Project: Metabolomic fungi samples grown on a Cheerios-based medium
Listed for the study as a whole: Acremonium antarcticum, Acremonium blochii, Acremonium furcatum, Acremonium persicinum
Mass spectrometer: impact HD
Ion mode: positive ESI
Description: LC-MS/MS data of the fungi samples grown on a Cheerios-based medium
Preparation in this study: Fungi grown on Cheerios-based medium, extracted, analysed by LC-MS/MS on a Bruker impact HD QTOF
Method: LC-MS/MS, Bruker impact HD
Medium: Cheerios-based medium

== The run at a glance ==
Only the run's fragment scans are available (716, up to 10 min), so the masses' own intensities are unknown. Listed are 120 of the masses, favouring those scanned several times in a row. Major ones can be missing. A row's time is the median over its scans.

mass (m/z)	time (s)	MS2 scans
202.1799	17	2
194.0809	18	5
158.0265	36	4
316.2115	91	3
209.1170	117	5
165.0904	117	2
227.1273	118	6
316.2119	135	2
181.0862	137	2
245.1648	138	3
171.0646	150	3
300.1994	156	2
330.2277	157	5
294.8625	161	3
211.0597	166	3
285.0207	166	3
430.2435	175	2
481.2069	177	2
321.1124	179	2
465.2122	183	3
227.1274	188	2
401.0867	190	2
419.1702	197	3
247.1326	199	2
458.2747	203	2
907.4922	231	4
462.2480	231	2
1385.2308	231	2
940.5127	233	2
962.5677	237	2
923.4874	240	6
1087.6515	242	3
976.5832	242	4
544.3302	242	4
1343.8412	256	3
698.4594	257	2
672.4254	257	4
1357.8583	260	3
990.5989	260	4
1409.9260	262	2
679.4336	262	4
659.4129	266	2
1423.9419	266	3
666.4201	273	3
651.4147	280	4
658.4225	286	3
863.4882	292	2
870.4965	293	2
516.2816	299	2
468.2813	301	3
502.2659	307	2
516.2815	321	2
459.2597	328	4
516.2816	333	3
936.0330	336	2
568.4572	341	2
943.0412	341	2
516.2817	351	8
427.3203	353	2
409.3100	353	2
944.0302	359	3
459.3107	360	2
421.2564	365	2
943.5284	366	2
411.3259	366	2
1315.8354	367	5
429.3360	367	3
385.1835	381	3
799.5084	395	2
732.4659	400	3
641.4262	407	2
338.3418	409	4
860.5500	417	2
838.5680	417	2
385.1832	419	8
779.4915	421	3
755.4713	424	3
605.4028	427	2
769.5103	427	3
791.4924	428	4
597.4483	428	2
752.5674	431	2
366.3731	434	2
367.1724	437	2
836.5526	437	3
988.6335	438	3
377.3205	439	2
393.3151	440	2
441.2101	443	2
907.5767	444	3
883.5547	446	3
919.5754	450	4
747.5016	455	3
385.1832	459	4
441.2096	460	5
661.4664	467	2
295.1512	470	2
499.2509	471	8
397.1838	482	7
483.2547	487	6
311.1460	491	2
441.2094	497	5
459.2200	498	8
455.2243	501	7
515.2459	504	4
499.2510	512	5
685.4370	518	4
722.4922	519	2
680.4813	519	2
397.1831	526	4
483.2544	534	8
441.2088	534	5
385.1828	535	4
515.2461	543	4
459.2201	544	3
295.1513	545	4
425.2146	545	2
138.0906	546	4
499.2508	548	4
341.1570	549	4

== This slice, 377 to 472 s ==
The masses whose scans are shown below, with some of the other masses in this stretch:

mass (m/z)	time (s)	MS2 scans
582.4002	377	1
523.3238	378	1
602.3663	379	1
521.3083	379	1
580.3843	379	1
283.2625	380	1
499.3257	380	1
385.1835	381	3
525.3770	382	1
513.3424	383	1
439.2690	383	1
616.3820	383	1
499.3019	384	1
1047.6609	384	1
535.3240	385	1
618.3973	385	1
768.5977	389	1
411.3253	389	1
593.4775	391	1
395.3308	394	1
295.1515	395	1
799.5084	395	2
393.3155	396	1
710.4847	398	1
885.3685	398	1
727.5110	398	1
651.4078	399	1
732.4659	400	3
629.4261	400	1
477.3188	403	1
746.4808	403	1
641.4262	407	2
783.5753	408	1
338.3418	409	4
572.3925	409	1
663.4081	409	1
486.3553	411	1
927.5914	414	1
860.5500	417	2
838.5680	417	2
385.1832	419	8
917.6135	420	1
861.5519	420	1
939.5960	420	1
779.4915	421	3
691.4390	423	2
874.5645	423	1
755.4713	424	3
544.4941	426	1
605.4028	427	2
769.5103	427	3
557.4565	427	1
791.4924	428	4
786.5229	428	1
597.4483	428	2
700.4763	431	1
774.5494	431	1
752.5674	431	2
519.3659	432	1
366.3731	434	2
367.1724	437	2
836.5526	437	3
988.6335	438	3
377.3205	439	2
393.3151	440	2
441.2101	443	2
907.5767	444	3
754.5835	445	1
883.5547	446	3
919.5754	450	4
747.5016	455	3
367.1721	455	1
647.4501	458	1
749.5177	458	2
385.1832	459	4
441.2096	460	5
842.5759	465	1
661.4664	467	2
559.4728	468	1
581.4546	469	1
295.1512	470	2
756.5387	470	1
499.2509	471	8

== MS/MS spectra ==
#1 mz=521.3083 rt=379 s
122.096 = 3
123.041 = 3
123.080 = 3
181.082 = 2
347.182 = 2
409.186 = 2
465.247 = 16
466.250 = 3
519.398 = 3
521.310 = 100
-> Ion C27H46NaO8+, likely [M+Na]+ of C27H46O8; structure open. A better scan would help confirm this.
Peak formulas, by exact mass:
521.310 C27H46NaO8+ (precursor)
465.247 C23H38NaO8+ (loss of C4H8)
347.182 C18H28NaO5+
181.082 C8H14NaO3+
123.080 C8H11O+

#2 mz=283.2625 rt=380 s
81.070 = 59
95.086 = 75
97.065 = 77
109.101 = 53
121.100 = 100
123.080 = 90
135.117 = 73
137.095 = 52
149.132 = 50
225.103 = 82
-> Ion C18H35O2+, likely [M+H]+ of C18H34O2; structure open.
Peak formulas, by exact mass:
149.132 C11H17+
137.095 C9H13O+
135.117 C10H15+
123.080 C8H11O+
121.100 C9H13+
109.101 C8H13+
97.065 C6H9O+
95.086 C7H11+
81.070 C6H9+

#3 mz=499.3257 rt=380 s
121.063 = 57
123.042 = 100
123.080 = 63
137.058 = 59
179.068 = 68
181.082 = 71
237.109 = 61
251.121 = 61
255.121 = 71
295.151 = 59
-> Elutes with scan 1, and together they fit one molecule, C27H46O8, as [M+Na]+ there and [M+H]+ here. So this ion is probably C27H47O8+.
Peak formulas, by exact mass:
295.151 C16H23O5+
255.121 C13H19O5+
237.109 C13H17O4+
137.058 C8H9O2+
123.080 C8H11O+
121.063 C8H9O+

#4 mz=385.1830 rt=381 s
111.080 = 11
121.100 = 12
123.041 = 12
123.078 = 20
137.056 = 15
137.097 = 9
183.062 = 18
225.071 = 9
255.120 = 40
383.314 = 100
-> Best ion formula, uncertain: C19H29O8+. A better scan would help confirm this. Some main peaks are unassigned, so the spectrum may be mixed.

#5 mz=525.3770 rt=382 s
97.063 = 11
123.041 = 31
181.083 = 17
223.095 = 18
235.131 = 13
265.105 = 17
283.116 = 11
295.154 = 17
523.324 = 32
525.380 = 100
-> No annotation.

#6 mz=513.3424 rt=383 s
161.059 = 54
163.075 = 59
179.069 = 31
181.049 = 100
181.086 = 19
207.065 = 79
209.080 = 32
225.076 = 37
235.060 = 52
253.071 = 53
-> Ion C28H49O8+, likely [M+H]+ of C28H48O8; structure open.
Peak formulas, by exact mass:
253.071 C12H13O6+
235.060 C12H11O5+
225.076 C11H13O5+
209.080 C11H13O4+
207.065 C11H11O4+
181.086 C10H13O3+
181.049 C9H9O4+
179.069 C10H11O3+
163.075 C10H11O2+
161.059 C10H9O2+

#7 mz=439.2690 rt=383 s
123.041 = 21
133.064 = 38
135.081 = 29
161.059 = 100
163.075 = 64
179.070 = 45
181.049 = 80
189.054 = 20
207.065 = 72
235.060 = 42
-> Ion C24H39O7+, likely [M+H]+ of C24H38O7; structure open. A better scan would help confirm this.
Peak formulas, by exact mass:
235.060 C12H11O5+
207.065 C11H11O4+
189.054 C11H9O3+
181.049 C9H9O4+
179.070 C10H11O3+
163.075 C10H11O2+
161.059 C10H9O2+
135.081 C9H11O+
133.064 C9H9O+

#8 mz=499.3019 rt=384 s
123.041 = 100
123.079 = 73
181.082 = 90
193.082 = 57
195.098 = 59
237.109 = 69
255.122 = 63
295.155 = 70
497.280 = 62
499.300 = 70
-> Ion C28H44NaO6+, likely [M+Na]+ of C28H44O6; structure open. This ion alone may not settle the call.
Peak formulas, by exact mass:
499.300 C28H44NaO6+ (precursor)
255.122 C13H19O5+
237.109 C11H18NaO4+
195.098 C9H16NaO3+
193.082 C9H14NaO3+
181.082 C8H14NaO3+
123.079 C8H11O+

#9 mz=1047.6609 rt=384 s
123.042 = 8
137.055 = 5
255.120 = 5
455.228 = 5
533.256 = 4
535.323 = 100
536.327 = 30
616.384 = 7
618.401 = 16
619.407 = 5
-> Appears at about the same time as scan 6, and together they fit one molecule, C28H48O8, as [M+H]+ there and [2M+Na]+ here. So this ion is probably C56H96NaO16+.

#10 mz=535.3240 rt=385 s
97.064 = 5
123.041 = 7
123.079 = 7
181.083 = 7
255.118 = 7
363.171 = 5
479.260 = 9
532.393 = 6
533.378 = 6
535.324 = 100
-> Comes out with scan 6, and the two masses fit one molecule, C28H48O8, as [M+H]+ there and [M+Na]+ here. That would make the ion C28H48NaO8+.
Peak formulas, by exact mass:
535.324 C28H48NaO8+ (precursor)
479.260 C24H40NaO8+ (loss of C4H8)
255.118 C11H20NaO5+
181.083 C8H14NaO3+
123.079 C8H11O+
97.064 C6H9O+

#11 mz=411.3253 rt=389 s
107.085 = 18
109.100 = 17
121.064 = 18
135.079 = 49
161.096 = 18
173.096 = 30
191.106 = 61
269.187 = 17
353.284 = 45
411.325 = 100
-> Ion formula C28H43O2+; adduct and structure open.
Peak formulas, by exact mass:
411.325 C28H43O2+ (precursor)
353.284 C25H37O+ (loss of C3H6O)
269.187 C19H25O+
191.106 C12H15O2+
173.096 C12H13O+
161.096 C11H13O+
135.079 C9H11O+
121.064 C8H9O+
109.100 C8H13+
107.085 C8H11+

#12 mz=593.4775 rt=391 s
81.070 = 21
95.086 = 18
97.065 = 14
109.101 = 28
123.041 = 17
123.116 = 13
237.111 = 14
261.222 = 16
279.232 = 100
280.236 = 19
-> Best ion formula, uncertain: C36H65O6+.
Peak formulas, by exact mass:
279.232 C18H31O2+
237.111 C13H17O4+
123.116 C9H15+
109.101 C8H13+
97.065 C6H9O+
95.086 C7H11+
81.070 C6H9+

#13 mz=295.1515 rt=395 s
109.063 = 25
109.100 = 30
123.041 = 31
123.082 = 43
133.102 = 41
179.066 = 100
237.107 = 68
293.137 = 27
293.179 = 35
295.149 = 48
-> Tentative formulas, best first: C14H22F3O3+ 0.15.

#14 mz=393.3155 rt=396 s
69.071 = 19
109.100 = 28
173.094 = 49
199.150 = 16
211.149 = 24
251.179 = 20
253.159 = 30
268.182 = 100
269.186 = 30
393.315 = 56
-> Best ion formula, uncertain: C28H41O+.
Peak formulas, by exact mass:
393.315 C28H41O+ (precursor)
253.159 C18H21O+
251.179 C19H23+
173.094 C12H13O+
109.100 C8H13+
69.071 C5H9+

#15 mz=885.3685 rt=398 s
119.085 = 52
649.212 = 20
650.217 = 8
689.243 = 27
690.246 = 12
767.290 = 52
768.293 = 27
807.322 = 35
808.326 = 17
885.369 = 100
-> [M+H]+ of C53H58O8P2; best candidate, uncertain: CC(C)(c1ccccc1)c1ccc(OP2(=O)OCC3(CO2)COP(=O)(Oc2ccc(C(C)(C)c4ccccc4)cc2C(C)(C)c2ccccc2)OC3)c(C(C)(C)c2ccccc2)c1.
Ranked candidates for C53H58O8P2 [M+H]+:
CC(C)(c1ccccc1)c1ccc(OP2(=O)OCC3(CO2)COP(=O)(Oc2ccc(C(C)(C)c4ccccc4)cc2C(C)(C)c2ccccc2)OC3)c(C(C)(C)c2ccccc2)c1: 55%
not listed: 45%
Peak formulas, by exact mass:
885.369 C53H59O8P2+ (precursor)
807.322 C47H53O8P2+ (loss of C6H6)
119.085 C9H11+

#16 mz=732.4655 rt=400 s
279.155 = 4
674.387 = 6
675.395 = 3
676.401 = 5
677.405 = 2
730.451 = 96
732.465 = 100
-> Tentative formulas, best first: C39H67NNaO10+ 0.22; C41H66NO10+ 0.10.

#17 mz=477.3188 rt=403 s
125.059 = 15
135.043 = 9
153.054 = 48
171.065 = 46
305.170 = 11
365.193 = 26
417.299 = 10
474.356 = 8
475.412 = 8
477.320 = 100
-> Ion C26H46NaO6+, likely [M+Na]+ of C26H46O6; structure open.
Ranked candidates for C26H46O6 [M+Na]+:
CCCCC(CC)COC(=O)C1CCC(OC(C)=O)CC1C(=O)OCC(CC)CCCC (in silico): 6%
CCCCC(CC)COC(=O)C1CC(OC(C)=O)CC(C(=O)OCC(CC)CCCC)C1 (in silico): 4%
not listed: 90%
Peak formulas, by exact mass:
477.320 C26H46NaO6+ (precursor)
365.193 C18H30NaO6+
305.170 C16H26NaO4+
171.065 C8H11O4+
153.054 C8H9O3+
135.043 C8H7O2+
125.059 C7H9O2+

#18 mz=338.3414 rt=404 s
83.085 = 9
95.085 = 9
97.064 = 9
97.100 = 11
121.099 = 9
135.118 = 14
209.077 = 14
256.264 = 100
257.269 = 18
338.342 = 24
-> Ion C22H44NO+, likely [M+H]+ of C22H43NO; structure open. Class: Fatty Acyls.
Ranked candidates for C22H43NO [M+H]+:
N-cyclohexylhexadecanamide, CCCCCCCCCCCCCCCC(=O)NC1CCCCC1: 41%
not listed: 59%
Peak formulas, by exact mass:
338.342 C22H44NO+ (precursor)
256.264 C16H34NO+ (loss of C6H10)
97.100 C7H13+
97.064 C6H9O+
95.085 C7H11+
83.085 C6H11+

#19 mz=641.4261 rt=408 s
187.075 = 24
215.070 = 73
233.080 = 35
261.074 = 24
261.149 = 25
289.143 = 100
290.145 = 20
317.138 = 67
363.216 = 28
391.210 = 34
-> Best ion formula, uncertain: C35H61O10+. This ion alone may not settle the call.
Peak formulas, by exact mass:
363.216 C21H31O5+
317.138 C18H21O5+
289.143 C17H21O4+
261.149 C16H21O3+
261.074 C14H13O5+
233.080 C13H13O4+
215.070 C13H11O3+
187.075 C12H11O2+

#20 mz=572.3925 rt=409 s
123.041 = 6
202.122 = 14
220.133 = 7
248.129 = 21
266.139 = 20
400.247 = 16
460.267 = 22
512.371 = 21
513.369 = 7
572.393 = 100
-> Losses from the precursor: C2H4O2 to 512.371.

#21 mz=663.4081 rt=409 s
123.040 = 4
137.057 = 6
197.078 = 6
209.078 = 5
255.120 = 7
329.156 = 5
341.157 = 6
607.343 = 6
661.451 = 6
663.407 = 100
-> Ion C35H60NaO10+, likely [M+Na]+ of C35H60O10; structure open. A better scan would help confirm this.
Peak formulas, by exact mass:
663.407 C35H60NaO10+ (precursor)
607.343 C31H52NaO10+ (loss of C4H8)
209.078 C9H14NaO4+
197.078 C8H14NaO4+
137.057 C6H10NaO2+

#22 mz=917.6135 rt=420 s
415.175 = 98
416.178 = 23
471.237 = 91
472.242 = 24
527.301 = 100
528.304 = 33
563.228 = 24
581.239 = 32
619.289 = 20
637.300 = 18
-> [M+H]+ of C56H84O10; best candidate, uncertain: CC(C)(C)c1cc(CCC(=O)OCC(CO)(COC(=O)CCc2cc(C(C)(C)C)c(O)c(C(C)(C)C)c2)COC(=O)CCc2cc(C(C)(C)C)c(O)c(C(C)(C)C)c2)cc(C(C)(C)C)c1O. A better scan would help confirm this.
Ranked candidates for C56H84O10 [M+H]+:
CC(C)(C)c1cc(CCC(=O)OCC(CO)(COC(=O)CCc2cc(C(C)(C)C)c(O)c(C(C)(C)C)c2)COC(=O)CCc2cc(C(C)(C)C)c(O)c(C(C)(C)C)c2)cc(C(C)(C)C)c1O: 68%
not listed: 32%
Peak formulas, by exact mass:
637.300 C36H45O10+
619.289 C36H43O9+
581.239 C32H37O10+
563.228 C32H35O9+
527.301 C31H43O7+
471.237 C27H35O7+
415.175 C23H27O7+

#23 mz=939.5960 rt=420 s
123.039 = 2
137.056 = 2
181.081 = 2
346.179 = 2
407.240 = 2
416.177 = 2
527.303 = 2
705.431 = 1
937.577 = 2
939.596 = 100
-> Appears at about the same time as scan 22, and together they fit one molecule, C56H84O10, as [M+H]+ there and [M+Na]+ here. [M+Na]+ of C56H84O10; best candidate, uncertain: CC(C)(C)c1cc(CCC(=O)OCC(CO)(COC(=O)CCc2cc(C(C)(C)C)c(O)c(C(C)(C)C)c2)COC(=O)CCc2cc(C(C)(C)C)c(O)c(C(C)(C)C)c2)cc(C(C)(C)C)c1O. This ion alone may not settle the call.
Peak formulas, by exact mass:
939.596 C56H84NaO10+ (precursor)
137.056 C6H10NaO2+

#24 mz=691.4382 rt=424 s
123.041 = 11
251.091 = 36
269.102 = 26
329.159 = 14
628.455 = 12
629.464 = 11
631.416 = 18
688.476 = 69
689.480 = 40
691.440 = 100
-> Ion C37H64NaO10+, likely [M+Na]+ of C37H64O10; structure open.
Peak formulas, by exact mass:
691.440 C37H64NaO10+ (precursor)
631.416 C35H60NaO8+ (loss of C2H4O2)
329.159 C16H25O7+
269.102 C13H17O6+
251.091 C13H15O5+

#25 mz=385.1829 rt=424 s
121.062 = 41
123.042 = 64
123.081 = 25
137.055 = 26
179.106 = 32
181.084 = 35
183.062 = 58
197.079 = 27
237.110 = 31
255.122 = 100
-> By mass alone: 123.081 C8H11O+.

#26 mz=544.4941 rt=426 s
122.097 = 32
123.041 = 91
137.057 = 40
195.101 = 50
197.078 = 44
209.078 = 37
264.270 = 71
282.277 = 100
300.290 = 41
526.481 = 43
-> Ion C32H66NO5+, likely [M+H]+ of C32H65NO5; structure open.

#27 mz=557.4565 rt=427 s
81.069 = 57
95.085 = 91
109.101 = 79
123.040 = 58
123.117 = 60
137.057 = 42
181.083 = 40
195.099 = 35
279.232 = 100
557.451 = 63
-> Best ion formula, uncertain: C36H61O4+.
Peak formulas, by exact mass:
557.451 C36H61O4+ (precursor)
279.232 C18H31O2+
123.117 C9H15+
109.101 C8H13+
95.085 C7H11+
81.069 C6H9+

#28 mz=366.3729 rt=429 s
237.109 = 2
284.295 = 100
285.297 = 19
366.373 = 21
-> Ion C24H48NO+, likely [M+H]+ of C24H47NO; structure open. A better scan would help confirm this.
Ranked candidates for C24H47NO [M+H]+:
N-cyclohexyloctadecanamide, CCCCCCCCCCCCCCCCCC(=O)NC1CCCCC1: 33%
not listed: 67%
Peak formulas, by exact mass:
366.373 C24H48NO+ (precursor)
284.295 C18H38NO+ (loss of C6H10)

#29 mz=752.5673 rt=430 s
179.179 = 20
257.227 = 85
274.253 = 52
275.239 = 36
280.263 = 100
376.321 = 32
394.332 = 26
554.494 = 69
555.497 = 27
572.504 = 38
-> Losses from the precursor: C6H12O6 to 572.504.

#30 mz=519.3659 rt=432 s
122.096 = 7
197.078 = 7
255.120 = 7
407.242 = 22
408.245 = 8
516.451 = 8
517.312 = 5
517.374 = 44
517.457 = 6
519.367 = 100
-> By mass alone: 122.096 C8H12N+.

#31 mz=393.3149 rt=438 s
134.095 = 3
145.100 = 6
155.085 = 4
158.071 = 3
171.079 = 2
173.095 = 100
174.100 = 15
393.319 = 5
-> Best ion formula, uncertain: C28H41O+.
Peak formulas, by exact mass:
173.095 C12H13O+
155.085 C12H11+
145.100 C11H13+

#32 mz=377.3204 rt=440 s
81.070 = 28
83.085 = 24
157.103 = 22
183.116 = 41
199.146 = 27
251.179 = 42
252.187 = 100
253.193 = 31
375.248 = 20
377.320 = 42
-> Best ion formula, uncertain: C28H41+.
Ranked candidates:
CC(C)C(C)C=CC(C)C1CC=C2C3=C(CCC21C)C1(C)CCC(O)CC1=CC3 as [M+H-H2O]+: 8%
CC(C)C(C)C=CC(C)C1CCC2C3=CC=C4C=CCCC4(C)C3=CCC21C as [M+H]+: 7%
not listed: 85%
Peak formulas, by exact mass:
377.320 C28H41+ (precursor)
253.193 C19H25+
251.179 C19H23+
199.146 C15H19+
183.116 C14H15+
83.085 C6H11+
81.070 C6H9+

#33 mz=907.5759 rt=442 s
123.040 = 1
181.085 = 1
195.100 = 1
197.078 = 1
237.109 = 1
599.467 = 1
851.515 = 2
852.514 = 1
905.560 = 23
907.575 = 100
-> Best ion formula, uncertain: C48H84NaO14+. A better scan would help confirm this.

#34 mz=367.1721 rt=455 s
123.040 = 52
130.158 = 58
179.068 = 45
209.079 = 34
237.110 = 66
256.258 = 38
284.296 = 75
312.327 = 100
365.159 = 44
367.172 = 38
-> Ion C17H28NaO7+, likely [M+Na]+ of C17H28O7; structure open. A better scan would help confirm this.
Peak formulas, by exact mass:
367.172 C17H28NaO7+ (precursor)
209.079 C11H13O4+
179.068 C8H12NaO3+

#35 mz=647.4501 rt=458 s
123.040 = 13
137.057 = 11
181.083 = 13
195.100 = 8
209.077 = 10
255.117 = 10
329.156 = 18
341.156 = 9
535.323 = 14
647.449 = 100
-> Tentative formulas, best first: C36H64NaO8+ 0.19.

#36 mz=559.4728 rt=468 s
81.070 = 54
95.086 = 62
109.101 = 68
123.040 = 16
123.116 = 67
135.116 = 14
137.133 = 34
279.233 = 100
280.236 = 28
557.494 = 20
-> Best ion formula, uncertain: C36H63O4+. A better scan would help confirm this.
Peak formulas, by exact mass:
279.233 C18H31O2+
137.133 C10H17+
135.116 C10H15+
123.116 C9H15+
109.101 C8H13+
95.086 C7H11+
81.070 C6H9+

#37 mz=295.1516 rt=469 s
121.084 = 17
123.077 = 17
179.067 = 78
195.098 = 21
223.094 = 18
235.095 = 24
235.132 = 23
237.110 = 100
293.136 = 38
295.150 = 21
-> Best ion formula, uncertain: C14H24NaO5+.
Ranked candidates for C14H24O5 [M+Na]+:
1,2-bis[(4S)-2,2-dimethyl-1,3-dioxolan-4-yl]but-3-en-2-ol, C=CC(O)(CC1COC(C)(C)O1)C1COC(C)(C)O1: 15%
not listed: 85%
Peak formulas, by exact mass:
295.150 C14H24NaO5+ (precursor)
235.132 C14H19O3+
235.095 C11H16NaO4+ (loss of C3H8O)
195.098 C9H16NaO3+
179.067 C8H12NaO3+
123.077 C6H12NaO+
121.084 C5H13O3+

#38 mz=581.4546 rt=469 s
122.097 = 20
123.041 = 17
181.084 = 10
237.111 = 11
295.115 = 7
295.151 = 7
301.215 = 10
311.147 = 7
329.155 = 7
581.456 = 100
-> Best ion formula, uncertain: C36H62NaO4+. A better scan would help confirm this.

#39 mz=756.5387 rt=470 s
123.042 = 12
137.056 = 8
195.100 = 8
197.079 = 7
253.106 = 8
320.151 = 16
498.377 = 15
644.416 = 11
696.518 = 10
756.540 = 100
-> Losses from the precursor: C2H4O2 to 696.518.

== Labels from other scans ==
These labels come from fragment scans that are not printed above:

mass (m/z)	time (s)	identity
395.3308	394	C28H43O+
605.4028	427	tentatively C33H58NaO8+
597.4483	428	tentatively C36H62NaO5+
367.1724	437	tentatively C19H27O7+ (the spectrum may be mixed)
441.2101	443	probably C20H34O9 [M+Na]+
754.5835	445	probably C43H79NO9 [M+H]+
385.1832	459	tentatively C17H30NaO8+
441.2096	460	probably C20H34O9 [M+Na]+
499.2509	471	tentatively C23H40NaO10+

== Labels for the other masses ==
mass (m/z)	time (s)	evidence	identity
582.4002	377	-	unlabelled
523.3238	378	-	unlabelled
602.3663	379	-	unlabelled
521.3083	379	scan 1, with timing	probably [M+Na]+ of the molecule that gives 499.3257 (C27H46O8)
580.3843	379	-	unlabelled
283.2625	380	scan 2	probably C18H34O2 [M+H]+
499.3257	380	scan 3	probably C27H46O8 [M+H]+
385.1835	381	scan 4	tentatively C19H29O8+ (the spectrum may be mixed)
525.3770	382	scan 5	unlabelled
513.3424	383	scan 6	probably C28H48O8 [M+H]+
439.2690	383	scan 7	probably C24H38O7 [M+H]+
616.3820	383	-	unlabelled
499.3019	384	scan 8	probably C28H44O6 [M+Na]+
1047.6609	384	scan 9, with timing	probably [2M+Na]+ of the molecule that gives 513.3424 (C28H48O8)
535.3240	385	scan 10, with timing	probably [M+Na]+ of the molecule that gives 513.3424 (C28H48O8)
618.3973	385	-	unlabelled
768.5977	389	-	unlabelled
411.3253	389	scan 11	C28H43O2+
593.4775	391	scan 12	tentatively C36H65O6+
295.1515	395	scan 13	unlabelled
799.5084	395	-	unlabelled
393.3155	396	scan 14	tentatively C28H41O+
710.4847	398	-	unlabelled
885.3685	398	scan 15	tentatively CC(C)(c1ccccc1)c1ccc(OP2(=O)OCC3(CO2)COP(=O)(Oc2ccc(C(C)(C)c4ccccc4)cc2C(C)(C)c2ccccc2)OC3)c(C(C)(C)c2ccccc2)c1, C53H58O8P2 [M+H]+, usually a lab contaminant
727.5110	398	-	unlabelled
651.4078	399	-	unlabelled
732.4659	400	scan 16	unlabelled
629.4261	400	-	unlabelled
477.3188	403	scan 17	probably C26H46O6 [M+Na]+
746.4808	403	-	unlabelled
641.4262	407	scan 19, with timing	probably [M+H]+ of the molecule that gives 663.4081 (C35H60O10)
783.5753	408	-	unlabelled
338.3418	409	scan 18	probably C22H43NO [M+H]+
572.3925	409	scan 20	unlabelled
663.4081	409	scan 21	probably C35H60O10 [M+Na]+
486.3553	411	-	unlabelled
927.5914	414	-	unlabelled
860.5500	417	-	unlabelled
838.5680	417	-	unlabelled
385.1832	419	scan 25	unlabelled
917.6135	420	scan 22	tentatively CC(C)(C)c1cc(CCC(=O)OCC(CO)(COC(=O)CCc2cc(C(C)(C)C)c(O)c(C(C)(C)C)c2)COC(=O)CCc2cc(C(C)(C)C)c(O)c(C(C)(C)C)c2)cc(C(C)(C)C)c1O, C56H84O10 [M+H]+, usually a lab contaminant
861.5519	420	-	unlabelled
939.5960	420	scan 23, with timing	probably [M+Na]+ of the molecule that gives 917.6135 (C56H84O10), usually a lab contaminant
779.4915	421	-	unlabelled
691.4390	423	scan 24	probably C37H64O10 [M+Na]+
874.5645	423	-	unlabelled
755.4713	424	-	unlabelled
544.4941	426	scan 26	probably C32H65NO5 [M+H]+
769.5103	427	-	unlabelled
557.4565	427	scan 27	tentatively C36H61O4+
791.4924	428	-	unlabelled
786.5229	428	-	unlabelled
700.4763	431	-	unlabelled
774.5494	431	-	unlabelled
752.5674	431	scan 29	unlabelled
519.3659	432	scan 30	unlabelled
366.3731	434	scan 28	probably C24H47NO [M+H]+
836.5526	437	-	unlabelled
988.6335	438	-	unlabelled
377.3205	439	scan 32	tentatively C28H41+
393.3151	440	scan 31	tentatively C28H41O+
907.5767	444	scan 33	tentatively C48H84NaO14+
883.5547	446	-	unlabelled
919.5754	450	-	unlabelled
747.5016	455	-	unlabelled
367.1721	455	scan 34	probably C17H28O7 [M+Na]+
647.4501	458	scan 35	unlabelled
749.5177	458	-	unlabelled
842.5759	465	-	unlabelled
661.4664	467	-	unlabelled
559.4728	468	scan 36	tentatively C36H63O4+
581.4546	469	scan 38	tentatively C36H62NaO4+
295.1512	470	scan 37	tentatively C14H24NaO5+
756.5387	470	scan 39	unlabelled

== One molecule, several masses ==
- At 380 s, 2 masses probably come from one molecule, C27H46O8: 499.3257 [M+H]+ and 521.3083 [M+Na]+.
- At 383 s, 3 masses probably come from one molecule, C28H48O8: 513.3424 [M+H]+, 535.3240 [M+Na]+ and 1047.6609 [2M+Na]+.
- At 409 s, 2 masses probably come from one molecule, C35H60O10: 663.4081 [M+Na]+ and 641.4262 [M+H]+.
- At 420 s, 2 masses probably come from one molecule, tentatively CC(C)(C)c1cc(CCC(=O)OCC(CO)(COC(=O)CCc2cc(C(C)(C)C)c(O)c(C(C)(C)C)c2)COC(=O)CCc2cc(C(C)(C)C)c(O)c(C(C)(C)C)c2)cc(C(C)(C)C)c1O (C56H84O10), usually a lab contaminant: 917.6135 [M+H]+ and 939.5960 [M+Na]+.